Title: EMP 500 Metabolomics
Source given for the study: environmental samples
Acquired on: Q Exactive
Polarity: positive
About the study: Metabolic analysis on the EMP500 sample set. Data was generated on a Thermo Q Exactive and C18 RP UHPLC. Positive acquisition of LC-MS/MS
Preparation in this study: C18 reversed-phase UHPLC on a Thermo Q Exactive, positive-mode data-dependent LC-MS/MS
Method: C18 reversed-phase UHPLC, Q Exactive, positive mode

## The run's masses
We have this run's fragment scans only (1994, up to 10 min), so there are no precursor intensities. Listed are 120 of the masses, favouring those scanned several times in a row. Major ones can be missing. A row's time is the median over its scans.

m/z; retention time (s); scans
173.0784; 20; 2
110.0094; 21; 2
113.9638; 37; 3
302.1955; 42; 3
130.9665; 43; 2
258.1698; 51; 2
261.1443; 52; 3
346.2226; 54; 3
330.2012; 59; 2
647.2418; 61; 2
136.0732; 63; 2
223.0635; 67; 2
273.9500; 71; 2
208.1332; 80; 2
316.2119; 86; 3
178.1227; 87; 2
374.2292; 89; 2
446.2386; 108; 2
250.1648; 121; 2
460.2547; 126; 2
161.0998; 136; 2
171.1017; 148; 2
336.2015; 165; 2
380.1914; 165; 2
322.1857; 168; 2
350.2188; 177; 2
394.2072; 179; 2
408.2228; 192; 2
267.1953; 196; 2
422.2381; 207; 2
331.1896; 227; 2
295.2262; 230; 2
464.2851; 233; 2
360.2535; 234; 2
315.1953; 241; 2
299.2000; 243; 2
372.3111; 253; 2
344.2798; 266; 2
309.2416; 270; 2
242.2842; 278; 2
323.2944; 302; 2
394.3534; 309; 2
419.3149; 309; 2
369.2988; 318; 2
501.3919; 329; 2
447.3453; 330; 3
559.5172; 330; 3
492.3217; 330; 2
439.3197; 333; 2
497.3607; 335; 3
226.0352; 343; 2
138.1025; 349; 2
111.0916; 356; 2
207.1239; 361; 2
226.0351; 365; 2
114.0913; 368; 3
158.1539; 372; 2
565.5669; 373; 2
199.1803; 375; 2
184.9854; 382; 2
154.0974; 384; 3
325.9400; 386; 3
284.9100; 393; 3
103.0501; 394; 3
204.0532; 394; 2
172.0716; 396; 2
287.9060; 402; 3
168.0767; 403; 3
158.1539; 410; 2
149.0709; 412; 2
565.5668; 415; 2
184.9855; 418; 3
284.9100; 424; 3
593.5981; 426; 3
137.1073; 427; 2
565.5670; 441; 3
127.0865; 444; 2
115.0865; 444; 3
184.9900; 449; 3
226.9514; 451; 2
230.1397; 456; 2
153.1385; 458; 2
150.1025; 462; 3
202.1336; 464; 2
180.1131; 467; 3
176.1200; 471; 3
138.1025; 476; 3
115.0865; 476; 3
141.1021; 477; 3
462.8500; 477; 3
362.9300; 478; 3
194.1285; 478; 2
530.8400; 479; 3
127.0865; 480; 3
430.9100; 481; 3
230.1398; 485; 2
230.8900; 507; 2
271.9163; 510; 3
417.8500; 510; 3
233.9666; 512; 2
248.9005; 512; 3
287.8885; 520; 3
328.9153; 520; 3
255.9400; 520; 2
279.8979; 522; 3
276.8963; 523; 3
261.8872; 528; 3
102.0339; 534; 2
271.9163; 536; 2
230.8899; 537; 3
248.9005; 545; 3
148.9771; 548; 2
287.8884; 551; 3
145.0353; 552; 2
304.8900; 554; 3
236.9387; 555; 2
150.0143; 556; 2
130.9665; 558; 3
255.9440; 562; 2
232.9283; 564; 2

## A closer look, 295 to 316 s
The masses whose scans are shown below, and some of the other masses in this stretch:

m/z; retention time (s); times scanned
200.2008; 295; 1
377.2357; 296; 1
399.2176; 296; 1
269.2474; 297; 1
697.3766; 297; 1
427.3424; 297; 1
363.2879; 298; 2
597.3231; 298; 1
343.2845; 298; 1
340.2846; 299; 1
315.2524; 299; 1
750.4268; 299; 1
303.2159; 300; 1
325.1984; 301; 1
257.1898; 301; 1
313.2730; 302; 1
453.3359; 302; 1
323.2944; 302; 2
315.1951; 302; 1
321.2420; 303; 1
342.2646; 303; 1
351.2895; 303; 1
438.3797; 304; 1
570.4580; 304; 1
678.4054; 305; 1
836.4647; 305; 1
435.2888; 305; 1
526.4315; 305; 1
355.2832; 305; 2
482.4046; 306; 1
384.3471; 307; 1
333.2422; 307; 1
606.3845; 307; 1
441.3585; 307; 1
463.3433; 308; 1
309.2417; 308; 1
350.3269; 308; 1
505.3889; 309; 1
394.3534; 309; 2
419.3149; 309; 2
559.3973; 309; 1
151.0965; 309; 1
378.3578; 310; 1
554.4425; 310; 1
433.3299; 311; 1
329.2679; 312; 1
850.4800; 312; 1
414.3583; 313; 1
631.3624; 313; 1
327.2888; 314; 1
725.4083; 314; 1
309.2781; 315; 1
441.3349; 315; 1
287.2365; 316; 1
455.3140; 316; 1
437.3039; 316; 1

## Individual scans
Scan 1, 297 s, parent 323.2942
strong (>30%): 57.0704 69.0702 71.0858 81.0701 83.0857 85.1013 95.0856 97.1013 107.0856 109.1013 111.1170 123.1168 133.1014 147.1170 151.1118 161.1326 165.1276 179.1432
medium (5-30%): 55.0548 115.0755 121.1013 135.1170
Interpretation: Level 3: related to FA 18:2, with +C3H6 (+42.0470 Da). That gives C21H38O2 ([M+H]+). Probably C3H6 more (longer chain); the site is not known. The formula is firmer than the structure.
Peak formulas, by exact mass:
179.1432 = C12H19O+ loss of C9H20O
165.1276 = C11H17O+ loss of C10H22O
161.1326 = C12H17+
151.1118 = C10H15O+ loss of C11H24O
147.1170 = C11H15+
135.1170 = C10H15+ loss of C11H24O2
133.1014 = C10H13+
123.1168 = C9H15+
121.1013 = C9H13+
111.1170 = C8H15+
109.1013 = C8H13+
107.0856 = C8H11+
97.1013 = C7H13+
95.0856 = C7H11+
85.1013 = C6H13+
83.0857 = C6H11+
81.0701 = C6H9+
71.0858 = C5H11+
69.0702 = C5H9+
57.0704 = C4H9+

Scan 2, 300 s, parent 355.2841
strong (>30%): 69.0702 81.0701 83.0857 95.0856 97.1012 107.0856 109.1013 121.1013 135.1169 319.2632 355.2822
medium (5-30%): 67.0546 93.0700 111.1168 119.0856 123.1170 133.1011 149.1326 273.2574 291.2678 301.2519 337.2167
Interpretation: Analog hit: FA 18:2;O | [M+H]+ | delta +58.0419 | +C3H6O. Formula C21H38O4, [M+H]+. The scaffold is a hypothesis.
Peak formulas, by exact mass:
355.2822 = C21H39O4+ (precursor)
319.2632 = C21H35O2+ loss of 2 H2O
301.2519 = C21H33O+ loss of 3 H2O
149.1326 = C11H17+
135.1169 = C10H15+
133.1011 = C10H13+
123.1170 = C9H15+
121.1013 = C9H13+
119.0856 = C9H11+
111.1168 = C8H15+
109.1013 = C8H13+
107.0856 = C8H11+
97.1012 = C7H13+
95.0856 = C7H11+
93.0700 = C7H9+
83.0857 = C6H11+
81.0701 = C6H9+
69.0702 = C5H9+
67.0546 = C5H7+

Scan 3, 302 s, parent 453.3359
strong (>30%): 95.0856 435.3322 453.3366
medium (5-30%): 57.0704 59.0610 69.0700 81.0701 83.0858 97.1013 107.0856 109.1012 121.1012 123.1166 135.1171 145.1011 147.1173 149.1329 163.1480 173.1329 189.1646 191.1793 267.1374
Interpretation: Tentative composition C30H45O3+. This scan alone may not settle the call.
Peak formulas, by exact mass:
453.3366 = C30H45O3+ (precursor)
267.1374 = C18H19O2+ loss of C12H26O
191.1793 = C14H23+
189.1646 = C14H21+
173.1329 = C13H17+
163.1480 = C12H19+
149.1329 = C11H17+
147.1173 = C11H15+
145.1011 = C11H13+
135.1171 = C10H15+
123.1166 = C9H15+
121.1012 = C9H13+
109.1012 = C8H13+
107.0856 = C8H11+
97.1013 = C7H13+
95.0856 = C7H11+
83.0858 = C6H11+
81.0701 = C6H9+
69.0700 = C5H9+
57.0704 = C4H9+

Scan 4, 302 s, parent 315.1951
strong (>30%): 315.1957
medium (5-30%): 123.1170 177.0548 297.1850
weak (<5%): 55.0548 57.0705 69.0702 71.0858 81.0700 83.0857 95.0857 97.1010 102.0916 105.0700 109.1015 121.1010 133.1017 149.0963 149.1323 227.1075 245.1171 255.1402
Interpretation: Ion formula C20H27O3+; adduct and structure open.
Peak formulas, by exact mass:
315.1957 = C20H27O3+ (precursor)
297.1850 = C20H25O2+ loss of H2O
245.1171 = C15H17O3+ loss of C5H10
227.1075 = C15H15O2+ loss of C5H12O
177.0548 = C10H9O3+ loss of C10H18
149.1323 = C11H17+ loss of C9H10O3
149.0963 = C10H13O+ loss of C10H14O2
133.1017 = C10H13+ loss of C10H14O3
123.1170 = C9H15+ loss of C11H12O3
121.1010 = C9H13+ loss of C11H14O3
109.1015 = C8H13+
105.0700 = C8H9+
97.1010 = C7H13+
95.0857 = C7H11+
83.0857 = C6H11+
81.0700 = C6H9+
71.0858 = C5H11+
69.0702 = C5H9+
57.0705 = C4H9+
55.0548 = C4H7+

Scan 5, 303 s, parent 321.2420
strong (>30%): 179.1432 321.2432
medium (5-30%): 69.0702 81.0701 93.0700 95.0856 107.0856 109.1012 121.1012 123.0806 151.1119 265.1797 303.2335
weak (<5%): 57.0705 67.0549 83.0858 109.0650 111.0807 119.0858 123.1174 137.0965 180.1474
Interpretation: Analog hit: FA 18:3;O | [M+H-H2O]+ | delta +44.0262 | +C2H4O. Ion formula C20H33O3+. Treat the relationship as a lead only.
Peak formulas, by exact mass:
321.2432 = C20H33O3+ (precursor)
303.2335 = C20H31O2+ loss of H2O
265.1797 = C16H25O3+ loss of C4H8
179.1432 = C12H19O+ loss of C8H14O2
151.1119 = C10H15O+ loss of C10H18O2
137.0965 = C9H13O+ loss of C11H20O2
123.1174 = C9H15+ loss of C11H18O3
123.0806 = C8H11O+ loss of C12H22O2
121.1012 = C9H13+
119.0858 = C9H11+
111.0807 = C7H11O+
109.1012 = C8H13+
109.0650 = C7H9O+
107.0856 = C8H11+
95.0856 = C7H11+
93.0700 = C7H9+
83.0858 = C6H11+
81.0701 = C6H9+
69.0702 = C5H9+
67.0549 = C5H7+
57.0705 = C4H9+

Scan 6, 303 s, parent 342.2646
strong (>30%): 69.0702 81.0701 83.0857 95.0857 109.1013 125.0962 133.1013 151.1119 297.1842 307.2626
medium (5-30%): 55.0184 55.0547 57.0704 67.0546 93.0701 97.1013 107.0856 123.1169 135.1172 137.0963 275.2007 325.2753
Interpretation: Likely formula C19H32O4 ([M+NH4]+, ion C19H36NO4+).
Peak formulas, by exact mass:
275.2007 = C18H27O2+
151.1119 = C10H15O+ loss of C9H21NO3
137.0963 = C9H13O+
135.1172 = C10H15+
133.1013 = C10H13+
125.0962 = C8H13O+
123.1169 = C9H15+
109.1013 = C8H13+
107.0856 = C8H11+
97.1013 = C7H13+
95.0857 = C7H11+
93.0701 = C7H9+
83.0857 = C6H11+
81.0701 = C6H9+
69.0702 = C5H9+
67.0546 = C5H7+
57.0704 = C4H9+
55.0547 = C4H7+
55.0184 = C3H3O+

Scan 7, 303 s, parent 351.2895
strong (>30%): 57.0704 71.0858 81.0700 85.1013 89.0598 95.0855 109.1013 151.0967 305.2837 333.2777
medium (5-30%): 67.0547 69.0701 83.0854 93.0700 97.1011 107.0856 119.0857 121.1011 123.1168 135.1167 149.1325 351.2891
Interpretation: Tentative composition C22H39O3+. This scan alone may not settle the call.
Peak formulas, by exact mass:
351.2891 = C22H39O3+ (precursor)
333.2777 = C22H37O2+ loss of H2O
305.2837 = C21H37O+ loss of CH2O2
149.1325 = C11H17+
135.1167 = C10H15+
123.1168 = C9H15+
121.1011 = C9H13+
119.0857 = C9H11+
109.1013 = C8H13+
107.0856 = C8H11+
97.1011 = C7H13+
95.0855 = C7H11+
93.0700 = C7H9+
85.1013 = C6H13+
83.0854 = C6H11+
81.0700 = C6H9+
71.0858 = C5H11+
69.0701 = C5H9+
67.0547 = C5H7+
57.0704 = C4H9+

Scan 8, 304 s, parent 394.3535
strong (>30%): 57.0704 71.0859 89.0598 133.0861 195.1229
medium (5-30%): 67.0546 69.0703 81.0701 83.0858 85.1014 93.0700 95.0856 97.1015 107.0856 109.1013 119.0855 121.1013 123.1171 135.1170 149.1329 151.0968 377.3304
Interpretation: Likely formula C21H44O5 ([M+NH4]+, ion C21H48NO5+).
Peak formulas, by exact mass:
195.1229 = C8H19O5+ loss of C13H29N
151.0968 = C6H15O4+
149.1329 = C11H17+
135.1170 = C10H15+
123.1171 = C9H15+
121.1013 = C9H13+
119.0855 = C9H11+
109.1013 = C8H13+
107.0856 = C8H11+
97.1015 = C7H13+
95.0856 = C7H11+
93.0700 = C7H9+
85.1014 = C6H13+
83.0858 = C6H11+
81.0701 = C6H9+
71.0859 = C5H11+
69.0703 = C5H9+
67.0546 = C5H7+
57.0704 = C4H9+

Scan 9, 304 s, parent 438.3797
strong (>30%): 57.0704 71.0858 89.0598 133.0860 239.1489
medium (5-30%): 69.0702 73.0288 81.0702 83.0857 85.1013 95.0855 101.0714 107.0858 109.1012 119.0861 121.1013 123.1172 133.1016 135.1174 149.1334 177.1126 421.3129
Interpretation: Likely formula C23H48O6 ([M+NH4]+, ion C23H52NO6+). Class: Organooxygen compounds. This scan alone may not settle the call.
Peak formulas, by exact mass:
239.1489 = C10H23O6+ loss of C13H29N
149.1334 = C11H17+
135.1174 = C10H15+
133.1016 = C10H13+
123.1172 = C9H15+
121.1013 = C9H13+
119.0861 = C9H11+
109.1012 = C8H13+
107.0858 = C8H11+
95.0855 = C7H11+
85.1013 = C6H13+
83.0857 = C6H11+
81.0702 = C6H9+
73.0288 = C3H5O2+
71.0858 = C5H11+
69.0702 = C5H9+
57.0704 = C4H9+

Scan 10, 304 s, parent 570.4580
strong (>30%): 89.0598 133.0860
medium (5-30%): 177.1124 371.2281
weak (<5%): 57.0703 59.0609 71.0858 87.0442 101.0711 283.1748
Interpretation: Likely formula C29H60O9 ([M+NH4]+, ion C29H64NO9+). Class: Organooxygen compounds.
Peak formulas, by exact mass:
371.2281 = C16H35O9+ loss of C13H29N
177.1124 = C8H17O4+
133.0860 = C6H13O3+
89.0598 = C4H9O2+
87.0442 = C4H7O2+
71.0858 = C5H11+
Structure candidates for C29H60O9 [M+NH4]+, most likely first:
CCCCCCCCCCCC(C)OCCOCCOCCOCCOCCOCCOCCOCCO: 26%
CCCCCCCCCCCCCOCCOCCOCCOCCOCCOCCOCCOCCO: 14%
CCCCCCCCCCC(CC)OCCOCCOCCOCCOCCOCCOCCOCCO (in silico): 4%
CCCCCCC(CCCCCC)OCCOCCOCCOCCOCCOCCOCCOCCO (in silico): 3%
other: 53%

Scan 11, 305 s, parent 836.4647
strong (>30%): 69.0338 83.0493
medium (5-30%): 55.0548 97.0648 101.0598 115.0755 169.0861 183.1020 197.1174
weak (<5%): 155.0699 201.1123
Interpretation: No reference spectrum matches. No formula scored well. Small ions: 69.0338 C4H5O+, 55.0548 C4H7+.

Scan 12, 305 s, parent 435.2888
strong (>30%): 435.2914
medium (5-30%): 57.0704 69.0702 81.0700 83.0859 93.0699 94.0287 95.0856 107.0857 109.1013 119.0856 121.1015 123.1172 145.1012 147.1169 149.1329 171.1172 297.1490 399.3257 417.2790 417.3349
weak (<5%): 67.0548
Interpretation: Tentative composition C29H39O3+.
Peak formulas, by exact mass:
435.2914 = C29H39O3+ (precursor)
417.2790 = C29H37O2+ loss of H2O
297.1490 = C19H21O3+ loss of C10H18
171.1172 = C13H15+
149.1329 = C11H17+
147.1169 = C11H15+
145.1012 = C11H13+
123.1172 = C9H15+
121.1015 = C9H13+
119.0856 = C9H11+
109.1013 = C8H13+
107.0857 = C8H11+
95.0856 = C7H11+
93.0699 = C7H9+
83.0859 = C6H11+
81.0700 = C6H9+
69.0702 = C5H9+
67.0548 = C5H7+
57.0704 = C4H9+

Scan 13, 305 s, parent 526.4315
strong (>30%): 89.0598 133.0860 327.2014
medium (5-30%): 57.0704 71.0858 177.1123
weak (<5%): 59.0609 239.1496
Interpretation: Likely formula C27H56O8 ([M+NH4]+, ion C27H60NO8+). Class: Organooxygen compounds.
Peak formulas, by exact mass:
327.2014 = C14H31O8+ loss of C13H29N
71.0858 = C5H11+
57.0704 = C4H9+
Structure candidates for C27H56O8 [M+NH4]+, most likely first:
CCCCCCCCCCCCCOCCOCCOCCOCCOCCOCCOCCO: 19%
CCCCCCCCCCCC(C)OCCOCCOCCOCCOCCOCCOCCO (in silico): 10%
other: 71%

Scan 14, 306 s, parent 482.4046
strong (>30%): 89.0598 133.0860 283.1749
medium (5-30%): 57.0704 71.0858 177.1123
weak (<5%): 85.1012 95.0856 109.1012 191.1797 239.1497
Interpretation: Likely formula C25H52O7 ([M+NH4]+, ion C25H56NO7+). Class: Organooxygen compounds.
Peak formulas, by exact mass:
283.1749 = C12H27O7+ loss of C13H29N
191.1797 = C14H23+
95.0856 = C7H11+
71.0858 = C5H11+
57.0704 = C4H9+
Structure candidates for C25H52O7 [M+NH4]+, most likely first:
CCCCCCCCCCCCCOCCOCCOCCOCCOCCOCCO: 27%
CCCCCCCCCCCC(C)OCCOCCOCCOCCOCCOCCO (in silico): 8%
other: 65%

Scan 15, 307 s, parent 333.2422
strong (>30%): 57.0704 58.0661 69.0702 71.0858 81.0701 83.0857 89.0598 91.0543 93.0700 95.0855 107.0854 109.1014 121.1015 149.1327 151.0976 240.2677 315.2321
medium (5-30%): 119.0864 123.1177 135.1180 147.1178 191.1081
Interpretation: Likely formula C21H32O3 ([M+H]+, ion C21H33O3+). Class: Prenol lipids.
Peak formulas, by exact mass:
315.2321 = C21H31O2+ loss of H2O
149.1327 = C11H17+ loss of C10H16O3
147.1178 = C11H15+ loss of C10H18O3
123.1177 = C9H15+
121.1015 = C9H13+
119.0864 = C9H11+
109.1014 = C8H13+
107.0854 = C8H11+
95.0855 = C7H11+
93.0700 = C7H9+
91.0543 = C7H7+
83.0857 = C6H11+
81.0701 = C6H9+
71.0858 = C5H11+
69.0702 = C5H9+
57.0704 = C4H9+
Structure candidates for C21H32O3 [M+H]+, most likely first:
Demethylincisterol A3, CC(C)C(C)C=CC(C)C1CCC2C3=CC(=O)OC3(O)CCC21C: 33%
Camphosterol A, CC(C=CC(C)C1CCC2C3=CC(=O)OC3CCC21C)C(C)CO: 12%
Fusariumin C, CCC(C)C(C)C=CC(C)C1CCC2=C(C(=O)O)C(=O)CCC21C: 5%
Fusosteride A, CC(C)C(C)C=CC(C)C1CCC2=C(CC(=O)O)C(=O)CCC21C: 5%
other: 45%

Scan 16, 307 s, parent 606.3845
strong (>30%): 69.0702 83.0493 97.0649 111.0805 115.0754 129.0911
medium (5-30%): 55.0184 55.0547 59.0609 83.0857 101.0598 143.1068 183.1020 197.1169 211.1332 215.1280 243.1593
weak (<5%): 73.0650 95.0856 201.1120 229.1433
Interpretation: Likely formula C30H52O11 ([M+NH4]+, ion C30H56NO11+).
Peak formulas, by exact mass:
243.1593 = C13H23O4+
229.1433 = C12H21O4+
215.1280 = C11H19O4+
211.1332 = C12H19O3+
201.1120 = C10H17O4+
197.1169 = C11H17O3+
183.1020 = C10H15O3+
143.1068 = C8H15O2+
129.0911 = C7H13O2+
115.0754 = C6H11O2+
111.0805 = C7H11O+
101.0598 = C5H9O2+
97.0649 = C6H9O+
95.0856 = C7H11+
83.0857 = C6H11+
83.0493 = C5H7O+
73.0650 = C4H9O+
69.0702 = C5H9+
55.0547 = C4H7+
55.0184 = C3H3O+

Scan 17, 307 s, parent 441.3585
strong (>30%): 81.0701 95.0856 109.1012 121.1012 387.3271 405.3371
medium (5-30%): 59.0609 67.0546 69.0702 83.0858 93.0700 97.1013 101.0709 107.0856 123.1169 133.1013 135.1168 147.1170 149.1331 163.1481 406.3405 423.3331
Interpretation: Likely formula C26H48O5 ([M+H]+, ion C26H49O5+).
Peak formulas, by exact mass:
405.3371 = C26H45O3+ loss of 2 H2O
387.3271 = C26H43O2+ loss of 3 H2O
163.1481 = C12H19+
149.1331 = C11H17+
147.1170 = C11H15+
135.1168 = C10H15+
133.1013 = C10H13+
123.1169 = C9H15+
121.1012 = C9H13+
109.1012 = C8H13+
107.0856 = C8H11+
97.1013 = C7H13+
95.0856 = C7H11+
93.0700 = C7H9+
83.0858 = C6H11+
81.0701 = C6H9+
69.0702 = C5H9+
67.0546 = C5H7+

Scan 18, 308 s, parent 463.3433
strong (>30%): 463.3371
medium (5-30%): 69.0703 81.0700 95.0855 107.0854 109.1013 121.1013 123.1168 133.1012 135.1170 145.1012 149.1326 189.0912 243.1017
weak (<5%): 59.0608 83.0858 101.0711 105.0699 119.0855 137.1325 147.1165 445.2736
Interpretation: Comes out with scan 17, and together they fit one molecule, C26H48O5, as [M+H]+ there and [M+Na]+ here. Without that clue: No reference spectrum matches. Tentative formulas, best first: C28H47O5+, score 0.31. Small ions: 149.1326 C11H17+, 147.1165 C11H15+, 145.1012 C11H13+, 137.1325 C10H17+, 135.1170 C10H15+, 133.1012 C10H13+, 123.1168 C9H15+, 121.1013 C9H13+, 119.0855 C9H11+, 109.1013 C8H13+, 107.0854 C8H11+, 105.0699 C8H9+, 101.0711 C4H9N2O+, 95.0855 C7H11+, 83.0858 C6H11+, 81.0700 C6H9+, 69.0703 C5H9+, 59.0608 C2H7N2+.

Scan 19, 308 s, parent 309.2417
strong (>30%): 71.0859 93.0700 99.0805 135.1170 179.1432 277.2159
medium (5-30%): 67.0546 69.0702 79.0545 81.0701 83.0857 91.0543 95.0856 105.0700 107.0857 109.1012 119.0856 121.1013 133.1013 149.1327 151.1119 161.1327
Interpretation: Tentatively the lipid FA 18:3;O methyl ester (C19H32O3, [M+H]+).
Peak formulas, by exact mass:
277.2159 = C18H29O2+ loss of CH4O
179.1432 = C12H19O+ loss of C7H14O2
161.1327 = C12H17+ loss of C7H16O3
151.1119 = C10H15O+ loss of C9H18O2
149.1327 = C11H17+ loss of C8H16O3
135.1170 = C10H15+ loss of C9H18O3
133.1013 = C10H13+ loss of C9H20O3
121.1013 = C9H13+ loss of C10H20O3
119.0856 = C9H11+ loss of C10H22O3
109.1012 = C8H13+
107.0857 = C8H11+
105.0700 = C8H9+
99.0805 = C6H11O+
95.0856 = C7H11+
93.0700 = C7H9+
91.0543 = C7H7+
83.0857 = C6H11+
81.0701 = C6H9+
79.0545 = C6H7+
71.0859 = C5H11+
69.0702 = C5H9+
67.0546 = C5H7+

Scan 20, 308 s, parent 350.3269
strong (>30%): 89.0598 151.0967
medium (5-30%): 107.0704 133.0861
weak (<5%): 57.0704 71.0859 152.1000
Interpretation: [M+NH4]+ of C19H40O4; a weak lead is 2-[2-(2-tridecoxyethoxy)ethoxy]ethanol, CCCCCCCCCCCCCOCCOCCOCCO or something close to it. Class: Organooxygen compounds.
Peak formulas, by exact mass:
151.0967 = C6H15O4+ loss of C13H29N
107.0704 = C4H11O3+
71.0859 = C5H11+
57.0704 = C4H9+

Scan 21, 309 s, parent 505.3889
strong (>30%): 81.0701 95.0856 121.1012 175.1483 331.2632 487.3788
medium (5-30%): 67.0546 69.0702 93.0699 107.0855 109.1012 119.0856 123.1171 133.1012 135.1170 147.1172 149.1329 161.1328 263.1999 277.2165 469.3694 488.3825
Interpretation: Likely formula C31H52O5 ([M+H]+, ion C31H53O5+).
Peak formulas, by exact mass:
487.3788 = C31H51O4+ loss of H2O
469.3694 = C31H49O3+ loss of 2 H2O
331.2632 = C22H35O2+ loss of C9H18O3
277.2165 = C18H29O2+
263.1999 = C17H27O2+
175.1483 = C13H19+
161.1328 = C12H17+
149.1329 = C11H17+
147.1172 = C11H15+
135.1170 = C10H15+
133.1012 = C10H13+
123.1171 = C9H15+
121.1012 = C9H13+
119.0856 = C9H11+
109.1012 = C8H13+
107.0855 = C8H11+
95.0856 = C7H11+
93.0699 = C7H9+
81.0701 = C6H9+
69.0702 = C5H9+
67.0546 = C5H7+

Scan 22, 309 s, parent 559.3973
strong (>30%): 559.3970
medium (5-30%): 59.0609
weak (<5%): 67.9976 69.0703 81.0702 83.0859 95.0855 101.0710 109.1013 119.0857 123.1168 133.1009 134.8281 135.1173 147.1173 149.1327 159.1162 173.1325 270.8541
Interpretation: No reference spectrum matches. Tentative formulas, best first: C29H55N2O8+, score 0.12. Small ions: 173.1325 C13H17+, 159.1162 C12H15+, 149.1327 C11H17+, 147.1173 C11H15+, 135.1173 C10H15+, 133.1009 C10H13+, 123.1168 C9H15+, 119.0857 C9H11+, 109.1013 C8H13+, 101.0710 C4H9N2O+, 95.0855 C7H11+, 83.0859 C6H11+, 81.0702 C6H9+, 69.0703 C5H9+, 59.0609 C2H7N2+.

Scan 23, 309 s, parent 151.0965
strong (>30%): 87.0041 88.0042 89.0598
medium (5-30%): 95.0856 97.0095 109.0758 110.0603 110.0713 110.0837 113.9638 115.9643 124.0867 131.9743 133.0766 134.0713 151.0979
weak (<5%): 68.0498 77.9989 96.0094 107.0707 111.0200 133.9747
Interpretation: Tentatively Triethylene glycol, OCCOCCOCCO (C6H14O4, [M+H]+).

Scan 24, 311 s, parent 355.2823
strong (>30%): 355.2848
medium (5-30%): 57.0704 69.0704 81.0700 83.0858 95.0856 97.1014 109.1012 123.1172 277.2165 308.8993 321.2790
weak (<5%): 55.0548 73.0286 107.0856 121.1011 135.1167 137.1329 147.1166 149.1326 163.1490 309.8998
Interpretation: Elutes with scan 20, and together they fit one molecule, C19H40O4, as [M+NH4]+ there and [M+Na]+ here. Without that clue: Tentative composition C21H39O4+. This ion alone may not settle the call.
Peak formulas, by exact mass:
355.2848 = C21H39O4+ (precursor)
277.2165 = C18H29O2+
163.1490 = C12H19+ loss of C9H20O4
149.1326 = C11H17+
147.1166 = C11H15+
137.1329 = C10H17+
135.1167 = C10H15+
123.1172 = C9H15+
121.1011 = C9H13+
109.1012 = C8H13+
107.0856 = C8H11+
97.1014 = C7H13+
95.0856 = C7H11+
83.0858 = C6H11+
81.0700 = C6H9+
73.0286 = C3H5O2+
69.0704 = C5H9+
57.0704 = C4H9+
55.0548 = C4H7+

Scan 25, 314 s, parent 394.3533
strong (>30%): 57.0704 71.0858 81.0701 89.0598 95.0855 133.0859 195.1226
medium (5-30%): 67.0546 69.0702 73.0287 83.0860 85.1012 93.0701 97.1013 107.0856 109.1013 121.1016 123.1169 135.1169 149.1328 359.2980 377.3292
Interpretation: [M+NH4]+ of C21H44O5; a weak lead is 2-[2-[2-(2-tridecoxyethoxy)ethoxy]ethoxy]ethanol, CCCCCCCCCCCCCOCCOCCOCCOCCO or something close to it. Class: Organooxygen compounds. This scan alone may not settle the call.
Peak formulas, by exact mass:
195.1226 = C8H19O5+ loss of C13H29N
149.1328 = C11H17+
135.1169 = C10H15+
123.1169 = C9H15+
121.1016 = C9H13+
109.1013 = C8H13+
107.0856 = C8H11+
97.1013 = C7H13+
95.0855 = C7H11+
93.0701 = C7H9+
85.1012 = C6H13+
83.0860 = C6H11+
81.0701 = C6H9+
73.0287 = C3H5O2+
71.0858 = C5H11+
69.0702 = C5H9+
67.0546 = C5H7+
57.0704 = C4H9+

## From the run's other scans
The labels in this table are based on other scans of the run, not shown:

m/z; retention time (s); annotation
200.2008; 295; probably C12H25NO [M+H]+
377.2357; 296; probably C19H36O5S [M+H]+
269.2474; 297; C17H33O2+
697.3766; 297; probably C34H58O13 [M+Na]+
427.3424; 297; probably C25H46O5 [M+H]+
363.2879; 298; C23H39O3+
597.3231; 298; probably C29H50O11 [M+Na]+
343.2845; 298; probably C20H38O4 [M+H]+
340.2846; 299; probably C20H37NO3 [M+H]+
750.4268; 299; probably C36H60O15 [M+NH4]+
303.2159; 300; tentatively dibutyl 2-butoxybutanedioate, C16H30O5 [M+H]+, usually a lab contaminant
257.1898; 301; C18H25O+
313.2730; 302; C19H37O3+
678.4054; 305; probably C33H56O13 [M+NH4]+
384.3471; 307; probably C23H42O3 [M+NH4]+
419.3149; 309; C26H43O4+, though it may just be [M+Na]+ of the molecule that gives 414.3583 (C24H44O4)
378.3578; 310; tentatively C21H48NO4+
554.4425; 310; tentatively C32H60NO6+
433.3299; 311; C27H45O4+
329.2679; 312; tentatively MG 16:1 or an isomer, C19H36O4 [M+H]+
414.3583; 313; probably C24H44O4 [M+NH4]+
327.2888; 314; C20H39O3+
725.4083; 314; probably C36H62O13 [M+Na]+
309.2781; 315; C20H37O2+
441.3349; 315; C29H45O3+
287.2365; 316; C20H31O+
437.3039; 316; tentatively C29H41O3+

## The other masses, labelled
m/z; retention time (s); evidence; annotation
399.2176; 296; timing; probably [M+Na]+ of the molecule that gives 377.2357 (C19H36O5S)
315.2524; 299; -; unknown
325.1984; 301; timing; probably [M+Na]+ of the molecule that gives 303.2159 (tentatively dibutyl 2-butoxybutanedioate), usually a lab contaminant
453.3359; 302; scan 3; tentatively C30H45O3+
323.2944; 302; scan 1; probably C21H38O2 [M+H]+
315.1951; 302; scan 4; C20H27O3+
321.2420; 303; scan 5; C20H33O3+
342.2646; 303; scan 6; probably C19H32O4 [M+NH4]+
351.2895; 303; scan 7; tentatively C22H39O3+
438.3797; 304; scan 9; probably C23H48O6 [M+NH4]+, in a PEG-type series, so probably a contaminant
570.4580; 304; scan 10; probably C29H60O9 [M+NH4]+, in a PEG-type series, so probably a contaminant
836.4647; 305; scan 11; unknown
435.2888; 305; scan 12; tentatively C29H39O3+
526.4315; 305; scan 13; probably C27H56O8 [M+NH4]+, in a PEG-type series, so probably a contaminant
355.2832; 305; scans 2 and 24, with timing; probably C21H38O4 [M+H]+, though it may just be [M+Na]+ of the molecule that gives 350.3269 (tentatively 2-[2-(2-tridecoxyethoxy)ethoxy]ethanol or an isomer), usually a lab contaminant
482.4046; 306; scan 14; probably C25H52O7 [M+NH4]+, in a PEG-type series, so probably a contaminant
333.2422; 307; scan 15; probably C21H32O3 [M+H]+
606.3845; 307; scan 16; probably C30H52O11 [M+NH4]+
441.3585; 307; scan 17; probably C26H48O5 [M+H]+
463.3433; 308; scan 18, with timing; probably [M+Na]+ of the molecule that gives 441.3585 (C26H48O5)
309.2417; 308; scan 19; tentatively FA 18:3;O methyl ester, C19H32O3 [M+H]+
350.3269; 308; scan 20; tentatively 2-[2-(2-tridecoxyethoxy)ethoxy]ethanol or an isomer, C19H40O4 [M+NH4]+, usually a lab contaminant
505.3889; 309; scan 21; probably C31H52O5 [M+H]+
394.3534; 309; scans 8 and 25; tentatively 2-[2-[2-(2-tridecoxyethoxy)ethoxy]ethoxy]ethanol or an isomer, C21H44O5 [M+NH4]+, usually a lab contaminant
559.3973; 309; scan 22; unknown
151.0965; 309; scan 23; tentatively Triethylene glycol, C6H14O4 [M+H]+, usually a lab contaminant
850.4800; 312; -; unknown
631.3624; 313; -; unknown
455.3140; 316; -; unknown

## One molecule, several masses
- At 296 s, 2 masses probably come from one molecule, C19H36O5S: 377.2357 [M+H]+ and 399.2176 [M+Na]+.
- At 300 s, 2 masses probably come from one molecule, tentatively dibutyl 2-butoxybutanedioate (C16H30O5), usually a lab contaminant: 303.2159 [M+H]+ and 325.1984 [M+Na]+.
- At 307 s, 2 masses probably come from one molecule, C26H48O5: 441.3585 [M+H]+ and 463.3433 [M+Na]+.